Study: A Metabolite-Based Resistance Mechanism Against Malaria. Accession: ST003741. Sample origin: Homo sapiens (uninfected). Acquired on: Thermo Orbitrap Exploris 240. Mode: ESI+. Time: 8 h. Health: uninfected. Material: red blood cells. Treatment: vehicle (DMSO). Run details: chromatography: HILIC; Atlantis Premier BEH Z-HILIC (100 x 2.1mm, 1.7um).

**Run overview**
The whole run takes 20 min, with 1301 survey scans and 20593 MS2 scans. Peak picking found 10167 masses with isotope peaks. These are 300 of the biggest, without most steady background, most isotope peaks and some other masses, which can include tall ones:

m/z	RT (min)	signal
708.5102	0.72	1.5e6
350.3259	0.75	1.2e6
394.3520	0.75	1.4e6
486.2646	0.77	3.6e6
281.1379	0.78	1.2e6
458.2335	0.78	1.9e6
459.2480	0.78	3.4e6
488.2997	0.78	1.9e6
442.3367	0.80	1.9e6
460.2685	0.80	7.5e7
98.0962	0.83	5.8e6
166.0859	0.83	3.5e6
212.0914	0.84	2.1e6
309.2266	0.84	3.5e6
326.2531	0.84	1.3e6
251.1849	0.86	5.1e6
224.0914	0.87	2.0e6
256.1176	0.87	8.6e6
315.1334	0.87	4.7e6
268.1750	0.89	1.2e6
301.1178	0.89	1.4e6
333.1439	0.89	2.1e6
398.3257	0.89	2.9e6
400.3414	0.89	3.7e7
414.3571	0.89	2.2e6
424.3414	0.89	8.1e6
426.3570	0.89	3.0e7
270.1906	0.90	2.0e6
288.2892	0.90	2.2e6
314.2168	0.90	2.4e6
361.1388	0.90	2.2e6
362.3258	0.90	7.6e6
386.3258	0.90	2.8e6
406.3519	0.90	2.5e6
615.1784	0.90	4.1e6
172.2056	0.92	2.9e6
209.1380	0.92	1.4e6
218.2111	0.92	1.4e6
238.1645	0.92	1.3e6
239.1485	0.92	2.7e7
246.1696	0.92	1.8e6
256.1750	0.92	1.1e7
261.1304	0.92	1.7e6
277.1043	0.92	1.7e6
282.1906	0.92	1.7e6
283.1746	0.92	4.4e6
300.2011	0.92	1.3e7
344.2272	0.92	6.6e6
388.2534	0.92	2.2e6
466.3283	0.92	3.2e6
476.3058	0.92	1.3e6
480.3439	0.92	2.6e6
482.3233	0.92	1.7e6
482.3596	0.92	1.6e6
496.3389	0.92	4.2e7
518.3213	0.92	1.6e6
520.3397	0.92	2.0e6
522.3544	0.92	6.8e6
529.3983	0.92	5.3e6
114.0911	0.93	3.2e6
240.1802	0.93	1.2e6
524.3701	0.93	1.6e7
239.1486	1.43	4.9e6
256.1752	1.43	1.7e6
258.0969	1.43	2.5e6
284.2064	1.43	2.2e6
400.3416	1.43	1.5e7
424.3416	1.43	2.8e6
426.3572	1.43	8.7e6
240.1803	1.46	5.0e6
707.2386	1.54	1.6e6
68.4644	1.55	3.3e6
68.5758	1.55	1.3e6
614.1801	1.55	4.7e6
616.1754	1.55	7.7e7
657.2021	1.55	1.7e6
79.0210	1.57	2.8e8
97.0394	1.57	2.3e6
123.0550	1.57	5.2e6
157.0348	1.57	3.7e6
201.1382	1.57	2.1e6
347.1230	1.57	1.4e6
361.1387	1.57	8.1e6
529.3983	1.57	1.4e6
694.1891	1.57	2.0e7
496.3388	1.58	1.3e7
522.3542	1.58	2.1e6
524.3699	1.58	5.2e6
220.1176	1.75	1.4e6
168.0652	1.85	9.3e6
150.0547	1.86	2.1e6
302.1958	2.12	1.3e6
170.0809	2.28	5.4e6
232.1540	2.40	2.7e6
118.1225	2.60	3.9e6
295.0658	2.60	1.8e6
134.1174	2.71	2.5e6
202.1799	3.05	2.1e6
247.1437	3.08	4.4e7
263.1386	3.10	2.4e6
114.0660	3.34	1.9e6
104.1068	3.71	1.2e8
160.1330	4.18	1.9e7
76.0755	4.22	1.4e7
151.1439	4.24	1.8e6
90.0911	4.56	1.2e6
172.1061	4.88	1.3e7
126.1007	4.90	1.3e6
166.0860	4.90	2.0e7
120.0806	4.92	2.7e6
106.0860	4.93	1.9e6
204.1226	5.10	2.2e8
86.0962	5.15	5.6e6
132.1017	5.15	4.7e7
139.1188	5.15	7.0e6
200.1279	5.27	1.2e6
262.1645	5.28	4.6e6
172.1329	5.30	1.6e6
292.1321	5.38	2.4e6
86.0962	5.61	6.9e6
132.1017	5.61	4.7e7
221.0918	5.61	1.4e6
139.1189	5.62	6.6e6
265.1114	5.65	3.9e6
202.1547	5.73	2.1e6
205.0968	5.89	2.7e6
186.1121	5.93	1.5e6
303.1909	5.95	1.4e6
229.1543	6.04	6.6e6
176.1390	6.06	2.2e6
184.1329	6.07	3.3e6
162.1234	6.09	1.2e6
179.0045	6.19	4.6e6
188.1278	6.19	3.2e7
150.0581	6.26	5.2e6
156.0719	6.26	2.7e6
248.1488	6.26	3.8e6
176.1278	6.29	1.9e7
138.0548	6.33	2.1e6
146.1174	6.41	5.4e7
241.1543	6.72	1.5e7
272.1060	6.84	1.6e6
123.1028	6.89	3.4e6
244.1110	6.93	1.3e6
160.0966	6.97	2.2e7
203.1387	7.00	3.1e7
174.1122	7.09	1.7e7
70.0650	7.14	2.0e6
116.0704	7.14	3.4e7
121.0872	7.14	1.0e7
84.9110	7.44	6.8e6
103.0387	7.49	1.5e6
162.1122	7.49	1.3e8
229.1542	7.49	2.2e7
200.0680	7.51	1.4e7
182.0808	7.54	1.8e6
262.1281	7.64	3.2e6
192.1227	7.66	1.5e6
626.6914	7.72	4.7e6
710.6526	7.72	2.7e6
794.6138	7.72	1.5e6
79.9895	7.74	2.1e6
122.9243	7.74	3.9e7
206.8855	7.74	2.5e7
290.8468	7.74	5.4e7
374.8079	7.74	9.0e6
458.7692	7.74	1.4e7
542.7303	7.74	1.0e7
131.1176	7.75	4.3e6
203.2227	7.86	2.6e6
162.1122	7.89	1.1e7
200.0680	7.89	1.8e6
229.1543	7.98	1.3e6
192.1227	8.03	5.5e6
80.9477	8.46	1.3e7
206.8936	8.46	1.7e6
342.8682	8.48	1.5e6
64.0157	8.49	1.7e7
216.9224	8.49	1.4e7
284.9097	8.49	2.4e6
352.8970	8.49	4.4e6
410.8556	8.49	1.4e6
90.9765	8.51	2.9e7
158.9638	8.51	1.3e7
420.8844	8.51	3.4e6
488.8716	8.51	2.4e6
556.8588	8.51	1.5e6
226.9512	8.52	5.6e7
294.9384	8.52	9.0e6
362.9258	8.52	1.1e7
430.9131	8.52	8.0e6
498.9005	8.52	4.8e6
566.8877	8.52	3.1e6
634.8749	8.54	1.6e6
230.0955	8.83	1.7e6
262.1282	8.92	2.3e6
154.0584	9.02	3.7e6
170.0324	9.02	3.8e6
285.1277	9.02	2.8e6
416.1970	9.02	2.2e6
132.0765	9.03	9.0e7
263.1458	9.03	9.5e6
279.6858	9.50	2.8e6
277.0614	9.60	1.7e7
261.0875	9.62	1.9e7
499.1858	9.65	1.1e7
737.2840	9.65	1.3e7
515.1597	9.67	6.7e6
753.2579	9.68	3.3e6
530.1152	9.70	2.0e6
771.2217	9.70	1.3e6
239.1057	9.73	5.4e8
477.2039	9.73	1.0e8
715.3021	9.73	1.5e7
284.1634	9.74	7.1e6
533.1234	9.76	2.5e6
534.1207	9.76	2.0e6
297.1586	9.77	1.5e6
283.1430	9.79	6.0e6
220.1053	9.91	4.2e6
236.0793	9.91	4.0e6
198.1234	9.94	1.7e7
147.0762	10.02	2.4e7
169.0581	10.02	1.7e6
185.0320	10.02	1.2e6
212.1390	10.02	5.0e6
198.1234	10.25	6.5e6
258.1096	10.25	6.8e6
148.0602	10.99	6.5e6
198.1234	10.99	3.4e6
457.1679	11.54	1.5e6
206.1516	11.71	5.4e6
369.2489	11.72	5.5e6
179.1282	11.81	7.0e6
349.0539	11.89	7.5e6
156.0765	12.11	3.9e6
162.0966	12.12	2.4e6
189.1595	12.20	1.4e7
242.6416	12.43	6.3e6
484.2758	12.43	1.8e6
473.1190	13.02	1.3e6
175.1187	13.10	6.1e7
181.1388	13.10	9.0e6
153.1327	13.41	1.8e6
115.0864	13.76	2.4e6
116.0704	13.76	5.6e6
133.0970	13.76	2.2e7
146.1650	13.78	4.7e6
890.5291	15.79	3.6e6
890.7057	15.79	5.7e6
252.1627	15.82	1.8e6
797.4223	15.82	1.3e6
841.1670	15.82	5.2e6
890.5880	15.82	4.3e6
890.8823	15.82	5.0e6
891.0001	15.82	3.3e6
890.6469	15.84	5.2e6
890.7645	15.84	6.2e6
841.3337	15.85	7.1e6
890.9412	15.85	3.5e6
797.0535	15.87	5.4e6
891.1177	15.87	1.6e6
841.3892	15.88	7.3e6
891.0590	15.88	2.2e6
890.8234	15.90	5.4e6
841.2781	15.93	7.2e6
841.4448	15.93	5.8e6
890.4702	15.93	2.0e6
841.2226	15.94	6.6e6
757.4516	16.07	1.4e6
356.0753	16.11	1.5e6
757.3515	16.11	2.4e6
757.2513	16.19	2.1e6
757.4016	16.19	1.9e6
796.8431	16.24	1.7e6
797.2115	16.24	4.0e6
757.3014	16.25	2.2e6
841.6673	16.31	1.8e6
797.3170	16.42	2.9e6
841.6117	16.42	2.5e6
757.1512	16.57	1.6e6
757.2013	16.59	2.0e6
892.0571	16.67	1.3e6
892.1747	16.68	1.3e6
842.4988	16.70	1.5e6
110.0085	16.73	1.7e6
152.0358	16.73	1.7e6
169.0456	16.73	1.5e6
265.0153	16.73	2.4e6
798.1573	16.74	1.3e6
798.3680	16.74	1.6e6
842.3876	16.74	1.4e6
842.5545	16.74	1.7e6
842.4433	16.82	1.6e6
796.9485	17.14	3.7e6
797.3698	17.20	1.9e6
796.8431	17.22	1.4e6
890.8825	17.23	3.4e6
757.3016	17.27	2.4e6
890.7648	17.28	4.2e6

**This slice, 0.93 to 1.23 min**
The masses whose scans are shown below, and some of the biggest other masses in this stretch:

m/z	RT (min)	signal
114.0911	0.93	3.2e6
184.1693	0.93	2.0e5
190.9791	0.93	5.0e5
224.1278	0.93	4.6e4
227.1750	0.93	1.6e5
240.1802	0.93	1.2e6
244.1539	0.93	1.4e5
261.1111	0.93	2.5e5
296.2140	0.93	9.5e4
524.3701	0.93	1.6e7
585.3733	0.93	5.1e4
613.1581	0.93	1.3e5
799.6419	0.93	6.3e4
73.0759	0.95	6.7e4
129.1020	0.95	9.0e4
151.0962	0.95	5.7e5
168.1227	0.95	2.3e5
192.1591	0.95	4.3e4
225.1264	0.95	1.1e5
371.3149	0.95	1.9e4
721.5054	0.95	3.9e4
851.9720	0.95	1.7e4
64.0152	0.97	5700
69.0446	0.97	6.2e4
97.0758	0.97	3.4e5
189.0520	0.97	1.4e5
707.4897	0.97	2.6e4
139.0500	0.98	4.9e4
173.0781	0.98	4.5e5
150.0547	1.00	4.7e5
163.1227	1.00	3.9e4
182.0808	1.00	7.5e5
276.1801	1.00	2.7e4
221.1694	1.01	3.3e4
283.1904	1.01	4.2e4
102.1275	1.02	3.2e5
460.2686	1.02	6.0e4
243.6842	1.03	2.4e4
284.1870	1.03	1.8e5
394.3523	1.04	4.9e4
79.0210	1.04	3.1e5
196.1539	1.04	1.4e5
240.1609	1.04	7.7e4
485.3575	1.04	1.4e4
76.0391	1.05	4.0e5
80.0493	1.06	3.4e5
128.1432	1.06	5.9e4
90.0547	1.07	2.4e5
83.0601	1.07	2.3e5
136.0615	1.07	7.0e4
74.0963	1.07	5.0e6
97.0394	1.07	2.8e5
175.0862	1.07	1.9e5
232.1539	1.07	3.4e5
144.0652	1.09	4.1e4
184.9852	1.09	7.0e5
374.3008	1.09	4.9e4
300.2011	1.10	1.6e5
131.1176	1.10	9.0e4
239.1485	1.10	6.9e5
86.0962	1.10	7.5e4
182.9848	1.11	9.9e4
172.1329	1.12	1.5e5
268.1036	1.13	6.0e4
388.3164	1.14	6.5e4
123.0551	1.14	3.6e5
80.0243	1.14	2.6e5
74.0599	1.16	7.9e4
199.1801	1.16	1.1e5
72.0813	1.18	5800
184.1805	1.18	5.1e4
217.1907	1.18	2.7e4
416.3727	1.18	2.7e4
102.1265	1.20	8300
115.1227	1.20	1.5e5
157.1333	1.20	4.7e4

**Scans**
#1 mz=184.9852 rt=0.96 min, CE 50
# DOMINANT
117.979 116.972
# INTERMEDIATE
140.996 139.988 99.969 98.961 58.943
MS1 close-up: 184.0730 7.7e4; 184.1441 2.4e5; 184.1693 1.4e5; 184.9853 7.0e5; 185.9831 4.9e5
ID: Likely inorganic or metal-containing ion.

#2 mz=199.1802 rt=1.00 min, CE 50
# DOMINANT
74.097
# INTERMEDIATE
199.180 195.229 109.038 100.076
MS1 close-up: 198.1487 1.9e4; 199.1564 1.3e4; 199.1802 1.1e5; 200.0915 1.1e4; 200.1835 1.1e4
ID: C11H23N2O+; most likely C11H22N2O as [M+H]+. No structure assigned. Class: Organic carbonic acids and derivatives.
Assigned peaks:
  74.097 C4H12N+
  100.076 C5H10NO+ (C6H13N lost)
  199.180 C11H23N2O+ precursor
Ranked candidates for C11H22N2O [M+H]+:
  3-cyclohexyl-1,1-diethylurea, CCN(CC)C(=O)NC1CCCCC1 (0.37)
  other (0.63)

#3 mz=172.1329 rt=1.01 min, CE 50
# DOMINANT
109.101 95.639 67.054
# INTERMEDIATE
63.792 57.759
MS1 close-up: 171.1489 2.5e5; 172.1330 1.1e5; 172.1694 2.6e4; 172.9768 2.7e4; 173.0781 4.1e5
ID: The ion is C9H18NO2+. The spectrum may be mixed.
Assigned peaks:
  67.054 C5H7+
  109.101 C8H13+ (CH5NO2 lost)

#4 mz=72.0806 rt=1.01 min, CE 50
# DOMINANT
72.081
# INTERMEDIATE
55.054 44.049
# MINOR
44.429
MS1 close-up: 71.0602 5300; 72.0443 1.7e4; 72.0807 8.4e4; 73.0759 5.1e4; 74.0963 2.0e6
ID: C4H10N+; most likely C4H9N as [M+H]+. No structure assigned.
Assigned peaks:
  44.049 C2H6N+ (C2H4 lost)
  55.054 C4H7+ (NH3 lost)
  72.081 C4H10N+ precursor
Ranked candidates for C4H9N [M+H]+:
  Pyrrolidine, C1CCNC1 (0.18)
  butan-1-imine, CCCC=N (0.03)
  other (0.79)

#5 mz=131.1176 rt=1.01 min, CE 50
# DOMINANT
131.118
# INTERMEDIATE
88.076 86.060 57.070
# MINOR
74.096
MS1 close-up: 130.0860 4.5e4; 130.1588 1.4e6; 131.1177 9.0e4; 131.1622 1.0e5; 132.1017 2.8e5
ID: C6H15N2O+; most likely C6H14N2O as [M+H]+. No structure assigned.
Assigned peaks:
  57.070 C4H9+ (C2H6N2O lost)
  74.096 C4H12N+ (C2H3NO lost)
  86.060 C4H8NO+ (C2H7N lost)
  88.076 C4H10NO+ (C2H5N lost)
  131.118 C6H15N2O+ precursor

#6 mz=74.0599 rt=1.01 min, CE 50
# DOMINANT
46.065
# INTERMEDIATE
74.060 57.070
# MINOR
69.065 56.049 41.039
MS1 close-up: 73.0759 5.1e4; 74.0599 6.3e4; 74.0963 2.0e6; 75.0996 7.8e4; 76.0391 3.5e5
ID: C3H8NO+; most likely C3H7NO as [M+H]+. No structure assigned. The spectrum may be mixed.
Assigned peaks:
  46.065 C2H8N+ (CO lost)
  56.049 C3H6N+ (H2O lost)
  74.060 C3H8NO+ precursor
Ranked candidates for C3H7NO [M+H]+:
  Dimethylformamide, CN(C)C=O (0.49)
  N-Methylacetamide, CNC(C)=O (0.11)
  other (0.40)

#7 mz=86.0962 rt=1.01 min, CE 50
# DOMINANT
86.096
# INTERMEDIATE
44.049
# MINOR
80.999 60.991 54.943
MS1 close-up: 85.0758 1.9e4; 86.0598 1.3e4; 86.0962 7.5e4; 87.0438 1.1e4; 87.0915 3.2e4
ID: The ion is C5H12N+. May be an in-source fragment.

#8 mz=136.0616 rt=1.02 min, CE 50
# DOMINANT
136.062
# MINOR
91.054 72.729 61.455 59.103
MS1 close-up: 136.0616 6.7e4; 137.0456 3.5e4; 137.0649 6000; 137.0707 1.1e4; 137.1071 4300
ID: The ion is C5H6N5+. A better scan would help confirm this.

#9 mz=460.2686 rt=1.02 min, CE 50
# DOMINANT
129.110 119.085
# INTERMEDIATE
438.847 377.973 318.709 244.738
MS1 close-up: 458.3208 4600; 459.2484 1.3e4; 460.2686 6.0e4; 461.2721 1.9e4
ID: Tentative composition C26H38NO6+. A better scan would help confirm this. Much of the strong signal is not assigned to this ion.

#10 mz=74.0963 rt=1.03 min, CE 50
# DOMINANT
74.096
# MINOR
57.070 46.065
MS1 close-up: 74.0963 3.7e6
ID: The ion is C4H12N+. Class: Organonitrogen compounds. May be an in-source fragment.
Assigned peaks:
  46.065 C2H8N+ (C2H4 lost)
  57.070 C4H9+ (NH3 lost)
  74.096 C4H12N+ precursor

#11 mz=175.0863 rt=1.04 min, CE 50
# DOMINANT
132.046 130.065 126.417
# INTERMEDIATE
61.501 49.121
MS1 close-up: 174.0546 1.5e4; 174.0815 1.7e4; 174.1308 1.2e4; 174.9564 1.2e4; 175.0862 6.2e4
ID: The ion is C10H11N2O+. A better scan would help confirm this.

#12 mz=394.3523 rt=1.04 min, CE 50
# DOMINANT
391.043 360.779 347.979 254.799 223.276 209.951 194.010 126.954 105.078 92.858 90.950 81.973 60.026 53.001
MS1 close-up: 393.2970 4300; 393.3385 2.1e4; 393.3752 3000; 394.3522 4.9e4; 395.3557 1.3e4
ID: The ion is C21H48NO5+. A better scan would help confirm this. Much of the strong signal is not assigned to this ion.

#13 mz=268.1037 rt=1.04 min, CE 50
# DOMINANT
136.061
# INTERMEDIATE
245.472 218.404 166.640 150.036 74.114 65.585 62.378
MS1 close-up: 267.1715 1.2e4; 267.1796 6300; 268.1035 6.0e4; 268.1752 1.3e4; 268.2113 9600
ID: The ion is C10H14N5O4+. A better scan would help confirm this. Much of the strong signal is not assigned to this ion.

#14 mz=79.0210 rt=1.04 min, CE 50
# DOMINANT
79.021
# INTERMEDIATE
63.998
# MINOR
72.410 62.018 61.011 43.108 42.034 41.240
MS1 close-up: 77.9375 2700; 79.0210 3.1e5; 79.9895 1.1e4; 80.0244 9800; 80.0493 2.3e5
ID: Best structure, with high confidence: Dimethyl sulfoxide, C[S+](C)[O-] (C2H6OS, [M+H]+).
Assigned peaks:
  61.011 C2H5S+ (H2O lost)
  79.021 C2H7OS+ precursor
Ranked candidates for C2H6OS [M+H]+:
  Dimethyl sulfoxide, C[S+](C)[O-] (0.90)
  other (0.10)

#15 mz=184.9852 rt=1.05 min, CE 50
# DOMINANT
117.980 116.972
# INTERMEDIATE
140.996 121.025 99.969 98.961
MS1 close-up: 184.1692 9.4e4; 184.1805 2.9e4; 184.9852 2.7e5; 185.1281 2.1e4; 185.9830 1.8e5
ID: Likely inorganic or metal-containing ion.

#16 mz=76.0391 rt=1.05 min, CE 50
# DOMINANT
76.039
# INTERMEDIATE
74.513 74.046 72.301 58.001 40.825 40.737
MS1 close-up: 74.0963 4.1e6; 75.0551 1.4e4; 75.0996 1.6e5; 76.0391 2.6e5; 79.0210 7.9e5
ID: Tentative composition C2H6NO2+. A better scan would help confirm this. Much of the strong signal is not assigned to this ion.

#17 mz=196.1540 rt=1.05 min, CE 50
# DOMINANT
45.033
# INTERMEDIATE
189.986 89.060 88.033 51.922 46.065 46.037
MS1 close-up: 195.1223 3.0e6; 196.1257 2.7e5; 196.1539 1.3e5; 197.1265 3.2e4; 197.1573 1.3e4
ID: Tentative composition C8H22NO4+. The spectrum may be mixed.
Assigned peaks:
  45.033 C2H5O+
  89.060 C4H9O2+

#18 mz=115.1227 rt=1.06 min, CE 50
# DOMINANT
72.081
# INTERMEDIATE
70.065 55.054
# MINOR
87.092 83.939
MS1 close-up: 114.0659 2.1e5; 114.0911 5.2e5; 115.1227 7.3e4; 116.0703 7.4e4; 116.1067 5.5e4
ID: C6H15N2+; most likely C6H14N2 as [M+H]+. No structure assigned. The spectrum may be mixed.
Assigned peaks:
  55.054 C4H7+ (C2H8N2 lost)
  70.065 C4H8N+ (C2H7N lost)
  72.081 C4H10N+ (C2H5N lost)
  87.092 C4H11N2+ (C2H4 lost)
Ranked candidates for C6H14N2 [M+H]+:
  2,4,5-trimethylimidazolidine, CC1NC(C)C(C)N1 (0.05)
  2-methyl-1,3-diazepane, CC1NCCCCN1 (0.04)
  N'-ethenylbutane-1,4-diamine, C=CNCCCCN (0.04)
  2-(aziridin-1-yl)-2-methylpropan-1-amine, CC(C)(CN)N1CC1 (0.03)
  other (0.84)

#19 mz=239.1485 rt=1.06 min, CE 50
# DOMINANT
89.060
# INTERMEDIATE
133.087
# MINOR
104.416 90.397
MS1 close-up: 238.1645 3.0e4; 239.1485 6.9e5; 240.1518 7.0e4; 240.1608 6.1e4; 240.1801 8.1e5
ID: Tentatively pentaethylene glycol, OCCOCCOCCOCCOCCO (C10H22O6, [M+H]+). A better scan would help confirm this.
Assigned peaks:
  89.060 C4H9O2+
  133.087 C6H13O3+
Ranked candidates for C10H22O6 [M+H]+:
  pentaethylene glycol, OCCOCCOCCOCCOCCO (0.55)
  other (0.45)

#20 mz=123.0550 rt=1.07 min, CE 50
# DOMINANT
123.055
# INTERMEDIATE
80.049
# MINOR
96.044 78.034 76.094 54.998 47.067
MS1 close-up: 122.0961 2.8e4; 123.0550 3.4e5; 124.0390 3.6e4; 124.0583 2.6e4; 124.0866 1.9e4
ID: Likely Nicotinamide, NC(=O)c1cccnc1 or a close isomer (C6H6N2O, [M+H]+). Class: Pyridines and derivatives.
Assigned peaks:
  78.034 C5H4N+ (CH3NO lost)
  80.049 C5H6N+ (HNCO lost)
  96.044 C5H6NO+ (HCN lost)
  123.055 C6H7N2O+ precursor
Ranked candidates for C6H6N2O [M+H]+:
  Nicotinamide, NC(=O)c1cccnc1 (0.44)
  other (0.56)

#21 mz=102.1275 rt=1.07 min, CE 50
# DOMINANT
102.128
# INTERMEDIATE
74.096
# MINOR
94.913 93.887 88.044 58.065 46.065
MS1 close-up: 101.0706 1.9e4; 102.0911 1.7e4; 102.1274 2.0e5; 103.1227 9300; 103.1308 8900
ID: Tentatively Triethylamine, CCN(CC)CC or a related isomer (C6H15N, [M+H]+). Class: Organonitrogen compounds.
Assigned peaks:
  46.065 C2H8N+ (C4H8 lost)
  58.065 C3H8N+ (C3H8 lost)
  74.096 C4H12N+ (C2H4 lost)
  102.128 C6H16N+ precursor
Ranked candidates for C6H15N [M+H]+:
  Triethylamine, CCN(CC)CC (0.47)
  other (0.53)

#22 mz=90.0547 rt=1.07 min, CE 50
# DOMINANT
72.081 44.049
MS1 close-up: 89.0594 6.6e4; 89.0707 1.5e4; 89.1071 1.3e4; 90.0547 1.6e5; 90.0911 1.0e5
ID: Tentatively Alanine, CC(N)C(=O)O (C3H7NO2, [M+H]+). Class: Carboxylic acids and derivatives.
Assigned peaks:
  44.049 C2H6N+ (CH2O2 lost)
Ranked candidates for C3H7NO2 [M+H]+:
  Alanine, CC(N)C(=O)O (0.50)
  Sarcosine, CNCC(=O)O (0.13)
  other (0.37)

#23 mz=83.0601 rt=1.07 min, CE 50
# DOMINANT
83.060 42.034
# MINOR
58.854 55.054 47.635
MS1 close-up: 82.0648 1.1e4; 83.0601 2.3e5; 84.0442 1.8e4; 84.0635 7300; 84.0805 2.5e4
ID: The ion is C4H7N2+.
Assigned peaks:
  42.034 C2H4N+ (C2H3N lost)
  83.060 C4H7N2+ precursor

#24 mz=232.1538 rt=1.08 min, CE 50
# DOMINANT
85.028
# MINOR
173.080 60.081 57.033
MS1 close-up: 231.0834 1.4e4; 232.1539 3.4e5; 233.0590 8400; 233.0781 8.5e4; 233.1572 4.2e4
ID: The ion is C11H22NO4+. Class: Fatty Acyls.
Assigned peaks:
  57.033 C3H5O+
  60.081 C3H10N+
  85.028 C4H5O2+
  173.080 C8H13O4+ (C3H9N lost)

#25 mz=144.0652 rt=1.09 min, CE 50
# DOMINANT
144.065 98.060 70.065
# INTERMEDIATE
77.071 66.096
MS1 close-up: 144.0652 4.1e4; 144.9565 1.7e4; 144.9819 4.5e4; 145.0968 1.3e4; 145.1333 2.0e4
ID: The ion is C6H10NO3+. Class: Carboxylic acids and derivatives. The spectrum may be mixed.
Assigned peaks:
  70.065 C4H8N+ (C2H2O3 lost)
  98.060 C5H8NO+ (CH2O2 lost)
  144.065 C6H10NO3+ precursor

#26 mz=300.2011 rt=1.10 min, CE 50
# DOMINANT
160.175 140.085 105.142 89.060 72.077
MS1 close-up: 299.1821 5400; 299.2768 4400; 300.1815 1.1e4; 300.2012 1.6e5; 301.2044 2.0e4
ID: Tentative composition C12H30NO7+. A better scan would help confirm this. Much of the strong signal is not assigned to this ion.

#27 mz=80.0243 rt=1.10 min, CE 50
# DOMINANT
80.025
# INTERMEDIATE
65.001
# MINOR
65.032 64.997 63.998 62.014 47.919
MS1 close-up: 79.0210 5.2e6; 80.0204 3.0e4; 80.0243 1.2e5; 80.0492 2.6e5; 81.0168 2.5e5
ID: The ion is C2H7OS+. What was isolated is the M+1 isotope of that ion. The spectrum may be mixed.

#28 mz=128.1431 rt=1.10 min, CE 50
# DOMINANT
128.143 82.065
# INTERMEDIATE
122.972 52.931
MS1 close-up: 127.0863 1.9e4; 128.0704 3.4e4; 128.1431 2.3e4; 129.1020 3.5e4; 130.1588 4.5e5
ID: Tentative composition C8H18N+. The spectrum may be mixed.

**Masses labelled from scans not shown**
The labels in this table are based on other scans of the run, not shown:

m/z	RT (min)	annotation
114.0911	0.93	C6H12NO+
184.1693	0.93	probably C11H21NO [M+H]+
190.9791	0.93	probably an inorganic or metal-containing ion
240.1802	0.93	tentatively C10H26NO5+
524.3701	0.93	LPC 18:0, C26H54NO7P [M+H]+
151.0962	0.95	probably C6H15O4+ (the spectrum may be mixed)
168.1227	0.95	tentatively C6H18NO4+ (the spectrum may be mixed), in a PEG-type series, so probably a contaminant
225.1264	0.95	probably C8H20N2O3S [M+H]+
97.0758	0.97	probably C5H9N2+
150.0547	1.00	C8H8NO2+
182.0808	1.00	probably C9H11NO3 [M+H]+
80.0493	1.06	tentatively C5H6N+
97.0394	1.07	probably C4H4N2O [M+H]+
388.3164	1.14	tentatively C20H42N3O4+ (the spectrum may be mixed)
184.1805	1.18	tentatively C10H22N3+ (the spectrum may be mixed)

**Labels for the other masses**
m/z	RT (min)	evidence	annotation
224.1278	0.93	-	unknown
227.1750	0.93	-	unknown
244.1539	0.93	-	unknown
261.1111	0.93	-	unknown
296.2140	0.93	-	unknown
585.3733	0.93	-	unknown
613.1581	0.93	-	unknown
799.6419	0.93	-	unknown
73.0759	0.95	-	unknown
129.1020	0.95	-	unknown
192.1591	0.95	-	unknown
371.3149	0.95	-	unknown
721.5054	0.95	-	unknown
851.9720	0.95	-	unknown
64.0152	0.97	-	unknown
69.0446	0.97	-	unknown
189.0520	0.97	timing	probably [M+K]+ of the molecule that gives 151.0962 (C6H14O4)
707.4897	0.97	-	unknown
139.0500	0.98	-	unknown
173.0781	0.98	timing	probably [M+Na]+ of the molecule that gives 151.0962 (C6H14O4)
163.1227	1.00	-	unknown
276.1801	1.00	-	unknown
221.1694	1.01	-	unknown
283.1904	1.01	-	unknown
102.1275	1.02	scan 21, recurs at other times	tentatively Triethylamine or an isomer, C6H15N [M+H]+, usually a lab contaminant (perhaps background, or a peak's tail)
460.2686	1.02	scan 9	tentatively C26H38NO6+ (the spectrum may be mixed)
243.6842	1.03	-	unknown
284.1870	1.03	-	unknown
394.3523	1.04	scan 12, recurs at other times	probably C21H48NO5+ (the spectrum may be mixed) (perhaps background, or a peak's tail)
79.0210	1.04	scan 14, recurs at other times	Dimethyl sulfoxide, C2H6OS [M+H]+, usually a lab contaminant (perhaps background, or a peak's tail)
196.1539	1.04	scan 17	tentatively C8H22NO4+ (the spectrum may be mixed)
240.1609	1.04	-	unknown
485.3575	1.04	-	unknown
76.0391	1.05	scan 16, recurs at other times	tentatively C2H6NO2+ (the spectrum may be mixed) (perhaps background, or a peak's tail)
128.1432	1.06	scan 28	tentatively C8H18N+ (the spectrum may be mixed)
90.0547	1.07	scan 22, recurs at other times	tentatively Alanine, C3H7NO2 [M+H]+ (perhaps background, or a peak's tail)
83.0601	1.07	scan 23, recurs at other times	C4H7N2+ (perhaps background, or a peak's tail)
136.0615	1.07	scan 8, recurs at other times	probably C5H6N5+ (perhaps background, or a peak's tail)
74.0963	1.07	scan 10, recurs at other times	C4H12N+ (perhaps background, or a peak's tail)
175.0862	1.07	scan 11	probably C10H11N2O+
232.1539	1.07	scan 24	C11H22NO4+
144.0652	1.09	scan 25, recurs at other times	C6H10NO3+ (the spectrum may be mixed) (perhaps background, or a peak's tail)
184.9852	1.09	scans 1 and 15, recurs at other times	probably an inorganic or metal-containing ion (perhaps background, or a peak's tail)
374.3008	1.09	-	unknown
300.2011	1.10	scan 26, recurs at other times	tentatively C12H30NO7+ (the spectrum may be mixed) (perhaps background, or a peak's tail)
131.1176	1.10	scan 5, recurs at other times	probably C6H14N2O [M+H]+ (perhaps background, or a peak's tail)
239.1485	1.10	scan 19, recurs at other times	tentatively pentaethylene glycol, C10H22O6 [M+H]+, usually a lab contaminant (perhaps background, or a peak's tail)
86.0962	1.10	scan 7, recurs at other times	probably C5H12N+ (perhaps background, or a peak's tail)
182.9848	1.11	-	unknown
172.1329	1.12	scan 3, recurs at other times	C9H18NO2+ (the spectrum may be mixed) (perhaps background, or a peak's tail)
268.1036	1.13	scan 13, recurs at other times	probably C10H14N5O4+ (the spectrum may be mixed) (perhaps background, or a peak's tail)
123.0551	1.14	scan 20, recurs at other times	likely Nicotinamide or an isomer, C6H6N2O [M+H]+ (perhaps background, or a peak's tail)
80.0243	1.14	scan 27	perhaps an isotope peak of C2H7OS+
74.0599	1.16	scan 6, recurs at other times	probably C3H7NO [M+H]+ (the spectrum may be mixed) (perhaps background, or a peak's tail)
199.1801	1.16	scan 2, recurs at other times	probably C11H22N2O [M+H]+ (perhaps background, or a peak's tail)
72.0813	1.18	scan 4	probably C4H9N [M+H]+
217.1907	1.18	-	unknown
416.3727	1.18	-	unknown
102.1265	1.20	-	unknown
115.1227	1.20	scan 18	probably C6H14N2 [M+H]+ (the spectrum may be mixed)
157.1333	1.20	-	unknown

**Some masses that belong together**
- At 0.95 min, 3 masses probably come from one molecule, C6H14O4: 151.0962 [M+H]+, 173.0781 [M+Na]+ and 189.0520 [M+K]+.